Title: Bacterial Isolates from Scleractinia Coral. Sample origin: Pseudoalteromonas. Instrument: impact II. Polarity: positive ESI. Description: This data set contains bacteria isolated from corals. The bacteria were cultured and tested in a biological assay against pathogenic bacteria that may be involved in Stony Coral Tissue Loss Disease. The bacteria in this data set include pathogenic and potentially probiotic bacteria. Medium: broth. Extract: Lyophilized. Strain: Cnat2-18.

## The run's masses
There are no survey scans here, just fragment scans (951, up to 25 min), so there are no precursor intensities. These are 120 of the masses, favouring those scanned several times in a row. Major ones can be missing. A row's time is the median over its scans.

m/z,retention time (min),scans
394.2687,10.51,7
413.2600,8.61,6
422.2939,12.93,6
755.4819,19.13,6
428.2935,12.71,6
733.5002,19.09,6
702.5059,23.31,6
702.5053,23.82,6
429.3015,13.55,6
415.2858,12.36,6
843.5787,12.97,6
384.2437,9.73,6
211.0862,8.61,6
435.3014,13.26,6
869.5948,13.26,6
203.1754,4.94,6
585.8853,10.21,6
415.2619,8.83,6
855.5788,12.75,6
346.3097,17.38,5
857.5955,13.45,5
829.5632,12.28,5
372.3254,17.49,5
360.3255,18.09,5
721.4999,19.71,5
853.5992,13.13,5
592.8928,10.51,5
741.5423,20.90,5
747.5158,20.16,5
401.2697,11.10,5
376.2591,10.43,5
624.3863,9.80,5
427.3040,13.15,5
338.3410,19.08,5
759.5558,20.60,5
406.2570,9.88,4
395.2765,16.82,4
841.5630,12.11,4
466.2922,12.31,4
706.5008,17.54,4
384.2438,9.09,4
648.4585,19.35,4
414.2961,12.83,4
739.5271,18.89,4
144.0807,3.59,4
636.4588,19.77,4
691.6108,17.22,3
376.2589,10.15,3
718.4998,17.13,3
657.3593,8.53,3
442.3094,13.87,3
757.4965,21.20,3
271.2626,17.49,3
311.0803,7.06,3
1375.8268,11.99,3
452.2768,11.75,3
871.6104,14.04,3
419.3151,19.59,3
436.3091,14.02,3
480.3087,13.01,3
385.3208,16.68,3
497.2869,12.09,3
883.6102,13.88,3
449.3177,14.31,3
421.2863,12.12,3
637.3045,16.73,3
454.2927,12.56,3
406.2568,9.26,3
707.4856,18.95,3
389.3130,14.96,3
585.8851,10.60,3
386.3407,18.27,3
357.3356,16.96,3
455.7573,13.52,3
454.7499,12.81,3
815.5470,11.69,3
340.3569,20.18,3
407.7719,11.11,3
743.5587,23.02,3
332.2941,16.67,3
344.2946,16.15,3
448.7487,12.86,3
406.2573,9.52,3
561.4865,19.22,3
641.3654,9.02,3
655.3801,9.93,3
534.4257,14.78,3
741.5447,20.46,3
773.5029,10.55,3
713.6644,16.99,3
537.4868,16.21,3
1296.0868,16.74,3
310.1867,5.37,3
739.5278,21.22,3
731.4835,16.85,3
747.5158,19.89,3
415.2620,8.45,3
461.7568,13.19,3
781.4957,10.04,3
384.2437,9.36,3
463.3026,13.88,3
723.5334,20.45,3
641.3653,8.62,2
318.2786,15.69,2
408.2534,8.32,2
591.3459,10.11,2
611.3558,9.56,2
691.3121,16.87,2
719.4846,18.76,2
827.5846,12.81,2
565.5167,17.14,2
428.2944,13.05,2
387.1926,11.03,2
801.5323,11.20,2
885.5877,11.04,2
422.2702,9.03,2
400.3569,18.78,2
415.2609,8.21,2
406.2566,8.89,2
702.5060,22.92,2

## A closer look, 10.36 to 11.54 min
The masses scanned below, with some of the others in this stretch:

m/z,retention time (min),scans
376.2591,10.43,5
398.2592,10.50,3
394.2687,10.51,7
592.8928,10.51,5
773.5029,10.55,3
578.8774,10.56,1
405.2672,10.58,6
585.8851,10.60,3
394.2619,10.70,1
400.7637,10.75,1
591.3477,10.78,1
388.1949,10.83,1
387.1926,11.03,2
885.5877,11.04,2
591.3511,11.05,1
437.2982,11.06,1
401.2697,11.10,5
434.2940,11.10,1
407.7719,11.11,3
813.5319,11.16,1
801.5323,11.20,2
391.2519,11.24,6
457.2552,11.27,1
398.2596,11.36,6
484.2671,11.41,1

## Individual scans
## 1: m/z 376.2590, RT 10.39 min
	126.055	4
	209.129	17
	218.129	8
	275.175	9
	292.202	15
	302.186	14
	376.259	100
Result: Ion formula C21H34N3O3+; adduct and structure open.
Assigned peaks: 376.259 C21H34N3O3+ precursor | 302.186 C17H24N3O2+ (C4H10O lost) | 292.202 C16H26N3O2+ (C5H8O lost) | 275.175 C16H23N2O2+ | 218.129 C12H16N3O+ | 209.129 C11H17N2O2+ | 126.055 C6H8NO2+

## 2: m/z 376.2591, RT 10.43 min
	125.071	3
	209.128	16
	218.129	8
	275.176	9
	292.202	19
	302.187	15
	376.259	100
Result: Ion formula C21H34N3O3+; adduct and structure open.
Assigned peaks: 376.259 C21H34N3O3+ precursor | 302.187 C17H24N3O2+ (C4H10O lost) | 292.202 C16H26N3O2+ (C5H8O lost) | 275.176 C16H23N2O2+ | 218.129 C12H16N3O+ | 209.128 C11H17N2O2+ | 125.071 C6H9N2O+

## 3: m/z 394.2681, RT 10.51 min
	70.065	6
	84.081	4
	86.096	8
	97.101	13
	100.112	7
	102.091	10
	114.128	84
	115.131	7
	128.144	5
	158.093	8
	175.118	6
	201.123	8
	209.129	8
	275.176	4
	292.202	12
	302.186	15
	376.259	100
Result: Mass differences fit H2O to 376.259. By mass alone: 128.144 C8H18N+, 114.128 C7H16N+, 102.091 C5H12NO+, 100.112 C6H14N+, 97.101 C7H13+, 86.096 C5H12N+, 70.065 C4H8N+. Formula: undetermined. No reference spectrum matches.

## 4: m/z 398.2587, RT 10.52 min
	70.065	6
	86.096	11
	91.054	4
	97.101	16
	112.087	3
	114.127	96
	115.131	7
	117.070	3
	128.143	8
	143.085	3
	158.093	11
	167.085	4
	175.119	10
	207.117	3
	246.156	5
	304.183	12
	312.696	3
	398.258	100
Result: By mass alone: 158.093 C6H12N3O2+, 128.143 C8H18N+, 114.127 C7H16N+, 97.101 C7H13+, 86.096 C5H12N+, 70.065 C4H8N+. Formula candidates: C27H32N3+ 0.32. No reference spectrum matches.

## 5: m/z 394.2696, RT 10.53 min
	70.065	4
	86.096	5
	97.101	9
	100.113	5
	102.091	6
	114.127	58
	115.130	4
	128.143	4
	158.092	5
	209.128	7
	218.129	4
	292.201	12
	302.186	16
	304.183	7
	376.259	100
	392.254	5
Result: Best ion formula, uncertain: C21H36N3O4+. Another ion of the same compound would help confirm this.
Assigned peaks: 376.259 C21H34N3O3+ (H2O lost) | 292.201 C16H26N3O2+ | 209.128 C11H17N2O2+ | 158.092 C6H12N3O2+ | 114.127 C7H16N+ | 102.091 C5H12NO+ | 100.113 C6H14N+ | 97.101 C7H13+ | 86.096 C5H12N+ | 70.065 C4H8N+

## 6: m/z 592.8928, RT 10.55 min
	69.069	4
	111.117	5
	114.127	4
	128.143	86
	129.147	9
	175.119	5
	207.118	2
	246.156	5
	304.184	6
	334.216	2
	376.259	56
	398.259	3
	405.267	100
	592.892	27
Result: By mass alone: 128.143 C8H18N+, 111.117 C8H15+. Formula: undetermined. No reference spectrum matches.

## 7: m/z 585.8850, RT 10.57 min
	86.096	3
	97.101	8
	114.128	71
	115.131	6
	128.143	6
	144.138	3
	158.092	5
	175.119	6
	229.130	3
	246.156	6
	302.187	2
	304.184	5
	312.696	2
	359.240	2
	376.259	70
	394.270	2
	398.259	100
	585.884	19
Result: By mass alone: 158.092 C6H12N3O2+, 128.143 C8H18N+, 114.128 C7H16N+, 97.101 C7H13+. Formula: undetermined. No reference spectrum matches.

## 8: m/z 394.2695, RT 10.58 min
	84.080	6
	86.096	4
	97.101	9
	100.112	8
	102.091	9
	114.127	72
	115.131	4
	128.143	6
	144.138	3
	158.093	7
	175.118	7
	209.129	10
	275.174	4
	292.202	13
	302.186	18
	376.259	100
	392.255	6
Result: Best ion formula, uncertain: C21H36N3O4+. Another ion of the same compound would help confirm this.
Assigned peaks: 376.259 C21H34N3O3+ (H2O lost) | 292.202 C16H26N3O2+ | 209.129 C11H17N2O2+ | 158.093 C6H12N3O2+ | 128.143 C8H18N+ | 114.127 C7H16N+ | 102.091 C5H12NO+ | 100.112 C6H14N+ | 97.101 C7H13+ | 86.096 C5H12N+ | 84.080 C5H10N+

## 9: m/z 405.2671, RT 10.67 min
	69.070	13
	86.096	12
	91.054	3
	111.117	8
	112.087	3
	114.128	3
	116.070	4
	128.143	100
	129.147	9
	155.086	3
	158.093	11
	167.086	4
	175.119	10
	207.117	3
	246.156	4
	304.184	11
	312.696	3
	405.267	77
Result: By mass alone: 158.093 C6H12N3O2+, 128.143 C8H18N+, 111.117 C8H15+, 86.096 C5H12N+, 69.070 C5H9+. Formula: undetermined. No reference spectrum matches.

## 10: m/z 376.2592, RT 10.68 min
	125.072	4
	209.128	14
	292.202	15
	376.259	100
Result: Likely formula C21H33N3O3 ([M+H]+, ion C21H34N3O3+).
Structure candidates for C21H33N3O3 [M+H]+, most likely first: CC(C)(C)C(=O)Nc1cc(NC(=O)C(C)(C)C)cc(NC(=O)C(C)(C)C)c1: 33% | N-[3,5-bis(3-methylbutanoylamino)phenyl]-3-methylbutanamide, CC(C)CC(=O)Nc1cc(NC(=O)CC(C)C)cc(NC(=O)CC(C)C)c1: 12% | other: 55%
Assigned peaks: 376.259 C21H34N3O3+ precursor | 292.202 C16H26N3O2+ (C5H8O lost) | 209.128 C11H17N2O2+

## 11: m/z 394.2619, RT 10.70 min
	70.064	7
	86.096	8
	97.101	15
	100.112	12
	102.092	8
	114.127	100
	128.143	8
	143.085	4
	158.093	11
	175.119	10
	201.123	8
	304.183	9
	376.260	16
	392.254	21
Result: By mass alone: 158.093 C6H12N3O2+, 128.143 C8H18N+, 114.127 C7H16N+, 102.092 C5H12NO+, 100.112 C6H14N+, 97.101 C7H13+, 86.096 C5H12N+. Formula candidates: C19H40NO5S+ 0.14. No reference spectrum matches.

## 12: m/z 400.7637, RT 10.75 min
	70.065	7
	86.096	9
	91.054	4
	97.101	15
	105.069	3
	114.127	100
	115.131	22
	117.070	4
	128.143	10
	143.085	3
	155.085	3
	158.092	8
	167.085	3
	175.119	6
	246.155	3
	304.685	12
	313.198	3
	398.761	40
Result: By mass alone: 158.092 C6H12N3O2+, 128.143 C8H18N+, 114.127 C7H16N+, 97.101 C7H13+, 86.096 C5H12N+, 70.065 C4H8N+. Formula: undetermined. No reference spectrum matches.

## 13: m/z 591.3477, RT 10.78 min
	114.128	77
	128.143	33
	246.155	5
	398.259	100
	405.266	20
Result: By mass alone: 128.143 C8H18N+, 114.128 C7H16N+. Formula: undetermined. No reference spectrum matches.

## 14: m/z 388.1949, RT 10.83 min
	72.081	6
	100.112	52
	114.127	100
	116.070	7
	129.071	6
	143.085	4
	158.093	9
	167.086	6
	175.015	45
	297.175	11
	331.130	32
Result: By mass alone: 167.086 C13H11+, 114.127 C7H16N+, 100.112 C6H14N+, 72.081 C4H10N+. Formula: undetermined. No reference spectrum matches.

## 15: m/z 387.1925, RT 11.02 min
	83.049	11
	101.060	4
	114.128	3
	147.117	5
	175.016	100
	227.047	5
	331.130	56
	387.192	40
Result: Best ion formula, uncertain: C21H27N2O5+.

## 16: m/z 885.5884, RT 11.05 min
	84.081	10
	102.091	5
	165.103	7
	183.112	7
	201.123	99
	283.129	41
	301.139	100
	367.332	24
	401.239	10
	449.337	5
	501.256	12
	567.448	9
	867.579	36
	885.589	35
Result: Mass differences fit H2O to 867.579. By mass alone: 165.103 C9H13N2O+, 102.091 C5H12NO+, 84.081 C5H10N+. Formula: undetermined. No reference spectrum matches.

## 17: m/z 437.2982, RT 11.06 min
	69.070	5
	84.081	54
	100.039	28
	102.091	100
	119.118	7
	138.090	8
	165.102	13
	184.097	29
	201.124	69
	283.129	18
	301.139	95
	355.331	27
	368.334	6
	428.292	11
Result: Best ion formula, uncertain: C22H42N2NaO5+. Another ion of the same compound would help confirm this.
Assigned peaks: 201.124 C9H17N2O3+ | 184.097 C9H14NO3+ | 165.102 C9H13N2O+ | 119.118 C5H15N2O+ | 102.091 C5H12NO+ | 100.039 C4H6NO2+ | 84.081 C5H10N+ | 69.070 C5H9+

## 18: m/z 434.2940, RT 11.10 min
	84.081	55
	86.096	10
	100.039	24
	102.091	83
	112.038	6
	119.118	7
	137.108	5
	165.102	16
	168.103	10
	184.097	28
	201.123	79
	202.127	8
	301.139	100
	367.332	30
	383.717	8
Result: By mass alone: 165.102 C9H13N2O+, 102.091 C5H12NO+, 100.039 C4H6NO2+, 86.096 C5H12N+, 84.081 C5H10N+. Often a marker: 84.081 (lysine or pipecolate immonium); isomers are possible. Formula: undetermined. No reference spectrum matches.

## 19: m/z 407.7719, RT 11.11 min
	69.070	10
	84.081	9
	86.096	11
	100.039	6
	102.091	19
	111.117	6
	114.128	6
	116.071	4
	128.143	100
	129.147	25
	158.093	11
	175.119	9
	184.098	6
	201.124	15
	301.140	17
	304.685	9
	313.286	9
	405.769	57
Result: By mass alone: 128.143 C8H18N+, 114.128 C7H16N+, 111.117 C8H15+, 102.091 C5H12NO+, 100.039 C4H6NO2+, 86.096 C5H12N+, 84.081 C5H10N+, 69.070 C5H9+. Formula: undetermined. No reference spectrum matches.

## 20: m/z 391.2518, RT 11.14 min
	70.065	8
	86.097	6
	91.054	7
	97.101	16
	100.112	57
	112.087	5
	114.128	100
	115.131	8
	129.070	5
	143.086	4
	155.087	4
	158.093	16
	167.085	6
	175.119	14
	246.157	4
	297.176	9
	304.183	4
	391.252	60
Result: By mass alone: 158.093 C6H12N3O2+, 129.070 C10H9+, 114.128 C7H16N+, 112.087 C5H10N3+, 100.112 C6H14N+, 97.101 C7H13+, 91.054 C7H7+, 86.097 C5H12N+, 70.065 C4H8N+. Formula: undetermined. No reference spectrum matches.

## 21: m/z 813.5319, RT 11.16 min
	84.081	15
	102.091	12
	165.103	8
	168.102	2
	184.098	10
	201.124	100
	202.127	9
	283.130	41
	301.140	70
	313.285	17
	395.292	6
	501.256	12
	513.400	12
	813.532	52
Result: By mass alone: 102.091 C5H12NO+, 84.081 C5H10N+. Formula: undetermined. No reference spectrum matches.

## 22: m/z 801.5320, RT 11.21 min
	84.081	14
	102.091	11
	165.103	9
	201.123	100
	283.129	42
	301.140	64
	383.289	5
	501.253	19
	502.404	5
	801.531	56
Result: Best ion formula, uncertain: C39H73N6O11+.
Assigned peaks: 801.531 C39H73N6O11+ precursor | 283.129 C13H19N2O5+ | 201.123 C9H17N2O3+ | 165.103 C9H13N2O+ | 102.091 C5H12NO+ | 84.081 C5H10N+

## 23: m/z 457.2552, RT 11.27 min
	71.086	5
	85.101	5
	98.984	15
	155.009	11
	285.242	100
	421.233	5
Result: A weak lead: LPG 14:0, C20H41O9P, [M+H]+.
Assigned peaks: 285.242 C17H33O3+ | 155.009 C3H8O5P+ | 98.984 H4O4P+ | 85.101 C6H13+ | 71.086 C5H11+

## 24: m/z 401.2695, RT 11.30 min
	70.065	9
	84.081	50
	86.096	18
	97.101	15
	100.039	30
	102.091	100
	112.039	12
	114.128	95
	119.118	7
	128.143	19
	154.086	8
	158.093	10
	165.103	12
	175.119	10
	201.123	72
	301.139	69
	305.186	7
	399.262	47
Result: By mass alone: 158.093 C6H12N3O2+, 154.086 C8H12NO2+, 128.143 C8H18N+, 119.118 C5H15N2O+, 114.128 C7H16N+, 112.039 C5H6NO2+, 102.091 C5H12NO+, 100.039 C4H6NO2+, 97.101 C7H13+, 86.096 C5H12N+, 84.081 C5H10N+, 70.065 C4H8N+. Often a marker: 86.096 (leucine or isoleucine immonium), 84.081 (lysine or pipecolate immonium); isomers are possible. Formula: undetermined. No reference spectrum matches.

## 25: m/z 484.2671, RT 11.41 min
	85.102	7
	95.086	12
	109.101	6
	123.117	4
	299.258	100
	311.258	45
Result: By mass alone: 109.101 C8H13+, 95.086 C7H11+, 85.102 C6H13+. Formula candidates: C21H43NO9P+ 0.37. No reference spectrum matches.

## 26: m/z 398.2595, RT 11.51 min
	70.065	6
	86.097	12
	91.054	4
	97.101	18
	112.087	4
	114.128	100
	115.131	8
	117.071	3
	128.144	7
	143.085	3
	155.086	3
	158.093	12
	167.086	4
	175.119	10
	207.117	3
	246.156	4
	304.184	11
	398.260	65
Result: By mass alone: 158.093 C6H12N3O2+, 128.144 C8H18N+, 114.128 C7H16N+, 97.101 C7H13+, 86.097 C5H12N+, 70.065 C4H8N+. Formula: undetermined. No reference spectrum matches.

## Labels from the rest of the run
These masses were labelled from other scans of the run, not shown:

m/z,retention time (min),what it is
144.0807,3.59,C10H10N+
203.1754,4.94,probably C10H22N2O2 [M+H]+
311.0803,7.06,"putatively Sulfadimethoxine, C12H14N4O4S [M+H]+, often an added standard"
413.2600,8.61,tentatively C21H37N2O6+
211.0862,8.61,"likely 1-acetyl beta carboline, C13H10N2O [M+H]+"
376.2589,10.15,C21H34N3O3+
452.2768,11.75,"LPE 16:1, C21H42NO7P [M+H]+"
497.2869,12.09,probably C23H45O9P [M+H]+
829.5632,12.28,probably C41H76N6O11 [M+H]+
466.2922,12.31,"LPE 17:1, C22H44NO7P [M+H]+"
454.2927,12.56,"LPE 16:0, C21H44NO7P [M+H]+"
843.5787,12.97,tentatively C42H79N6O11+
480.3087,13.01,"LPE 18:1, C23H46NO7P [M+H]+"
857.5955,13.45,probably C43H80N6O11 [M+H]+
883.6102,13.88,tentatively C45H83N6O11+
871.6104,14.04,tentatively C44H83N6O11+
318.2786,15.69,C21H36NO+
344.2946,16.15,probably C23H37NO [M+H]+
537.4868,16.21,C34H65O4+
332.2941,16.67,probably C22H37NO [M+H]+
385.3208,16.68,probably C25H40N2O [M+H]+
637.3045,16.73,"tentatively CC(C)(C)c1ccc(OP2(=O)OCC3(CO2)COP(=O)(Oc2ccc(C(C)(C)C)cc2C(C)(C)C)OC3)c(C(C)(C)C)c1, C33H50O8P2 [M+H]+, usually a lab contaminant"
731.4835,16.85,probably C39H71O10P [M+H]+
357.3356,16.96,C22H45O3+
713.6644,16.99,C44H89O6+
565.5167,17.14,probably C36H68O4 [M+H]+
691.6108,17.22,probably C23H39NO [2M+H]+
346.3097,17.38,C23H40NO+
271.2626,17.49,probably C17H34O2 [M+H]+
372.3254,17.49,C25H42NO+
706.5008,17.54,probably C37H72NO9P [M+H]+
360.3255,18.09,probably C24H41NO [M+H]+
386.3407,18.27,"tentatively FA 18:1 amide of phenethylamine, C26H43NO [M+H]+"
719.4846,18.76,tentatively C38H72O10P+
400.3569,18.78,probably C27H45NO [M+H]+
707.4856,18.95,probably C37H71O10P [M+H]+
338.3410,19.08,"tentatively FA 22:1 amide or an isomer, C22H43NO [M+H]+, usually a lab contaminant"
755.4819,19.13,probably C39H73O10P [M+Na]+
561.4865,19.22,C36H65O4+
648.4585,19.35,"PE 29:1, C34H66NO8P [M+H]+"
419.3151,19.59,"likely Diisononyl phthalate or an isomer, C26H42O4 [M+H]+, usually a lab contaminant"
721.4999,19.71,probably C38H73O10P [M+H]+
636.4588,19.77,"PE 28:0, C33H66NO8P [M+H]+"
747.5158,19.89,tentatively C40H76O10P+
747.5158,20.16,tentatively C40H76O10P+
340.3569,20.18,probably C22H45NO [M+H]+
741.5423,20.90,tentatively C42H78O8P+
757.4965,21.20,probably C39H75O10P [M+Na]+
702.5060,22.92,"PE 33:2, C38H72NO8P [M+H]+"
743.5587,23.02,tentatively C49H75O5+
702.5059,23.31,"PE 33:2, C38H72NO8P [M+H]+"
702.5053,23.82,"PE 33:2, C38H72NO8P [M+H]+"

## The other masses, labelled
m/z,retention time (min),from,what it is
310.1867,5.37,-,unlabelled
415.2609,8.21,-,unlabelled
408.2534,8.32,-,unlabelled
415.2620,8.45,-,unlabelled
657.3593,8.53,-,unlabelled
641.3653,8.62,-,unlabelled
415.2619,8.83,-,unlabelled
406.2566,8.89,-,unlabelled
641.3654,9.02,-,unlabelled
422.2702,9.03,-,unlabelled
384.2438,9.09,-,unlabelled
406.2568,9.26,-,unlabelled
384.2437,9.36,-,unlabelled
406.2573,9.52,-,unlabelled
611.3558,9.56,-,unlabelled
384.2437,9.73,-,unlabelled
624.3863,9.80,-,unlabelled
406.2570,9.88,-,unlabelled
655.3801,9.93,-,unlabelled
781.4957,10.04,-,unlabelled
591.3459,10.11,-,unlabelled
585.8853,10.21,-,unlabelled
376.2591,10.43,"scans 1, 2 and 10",probably C21H33N3O3 [M+H]+
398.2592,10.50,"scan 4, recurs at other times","unlabelled (perhaps background, or a peak's tail)"
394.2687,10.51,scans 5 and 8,tentatively C21H36N3O4+
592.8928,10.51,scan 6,unlabelled
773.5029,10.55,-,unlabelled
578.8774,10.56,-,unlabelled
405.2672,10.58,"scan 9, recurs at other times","unlabelled (perhaps background, or a peak's tail)"
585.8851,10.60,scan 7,unlabelled
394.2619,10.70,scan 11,unlabelled
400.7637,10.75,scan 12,unlabelled
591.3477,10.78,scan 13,unlabelled
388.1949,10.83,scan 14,unlabelled
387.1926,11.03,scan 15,tentatively C21H27N2O5+
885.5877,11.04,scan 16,unlabelled
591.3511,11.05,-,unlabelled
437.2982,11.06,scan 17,tentatively C22H42N2NaO5+
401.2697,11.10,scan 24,unlabelled
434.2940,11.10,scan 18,unlabelled
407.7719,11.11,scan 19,unlabelled
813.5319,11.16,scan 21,unlabelled
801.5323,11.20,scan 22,tentatively C39H73N6O11+
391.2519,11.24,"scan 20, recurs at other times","unlabelled (perhaps background, or a peak's tail)"
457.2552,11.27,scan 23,"tentatively LPG 14:0, C20H41O9P [M+H]+"
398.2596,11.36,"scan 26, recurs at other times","unlabelled (perhaps background, or a peak's tail)"
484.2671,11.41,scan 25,unlabelled
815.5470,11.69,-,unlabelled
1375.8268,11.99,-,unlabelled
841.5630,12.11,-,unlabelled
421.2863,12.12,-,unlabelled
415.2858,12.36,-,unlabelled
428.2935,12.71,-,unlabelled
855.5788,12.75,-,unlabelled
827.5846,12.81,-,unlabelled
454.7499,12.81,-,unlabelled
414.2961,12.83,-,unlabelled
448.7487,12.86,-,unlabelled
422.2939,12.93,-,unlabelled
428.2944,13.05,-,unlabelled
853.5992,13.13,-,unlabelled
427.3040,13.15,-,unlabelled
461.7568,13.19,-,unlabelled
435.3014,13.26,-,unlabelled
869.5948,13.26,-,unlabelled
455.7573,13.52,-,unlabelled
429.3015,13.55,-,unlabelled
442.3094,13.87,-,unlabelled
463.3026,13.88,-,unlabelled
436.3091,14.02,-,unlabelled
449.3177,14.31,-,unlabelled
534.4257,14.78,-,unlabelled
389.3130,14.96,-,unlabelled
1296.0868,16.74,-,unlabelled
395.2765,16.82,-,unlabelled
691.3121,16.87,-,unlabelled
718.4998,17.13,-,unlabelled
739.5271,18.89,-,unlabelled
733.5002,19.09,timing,probably [M+H]+ of the molecule that gives 755.4819 (C39H73O10P)
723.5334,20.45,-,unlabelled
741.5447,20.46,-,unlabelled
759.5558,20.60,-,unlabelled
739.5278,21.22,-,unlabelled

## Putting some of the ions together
- At 19.13 min, 2 masses probably come from one molecule, C39H73O10P: 755.4819 [M+Na]+ and 733.5002 [M+H]+.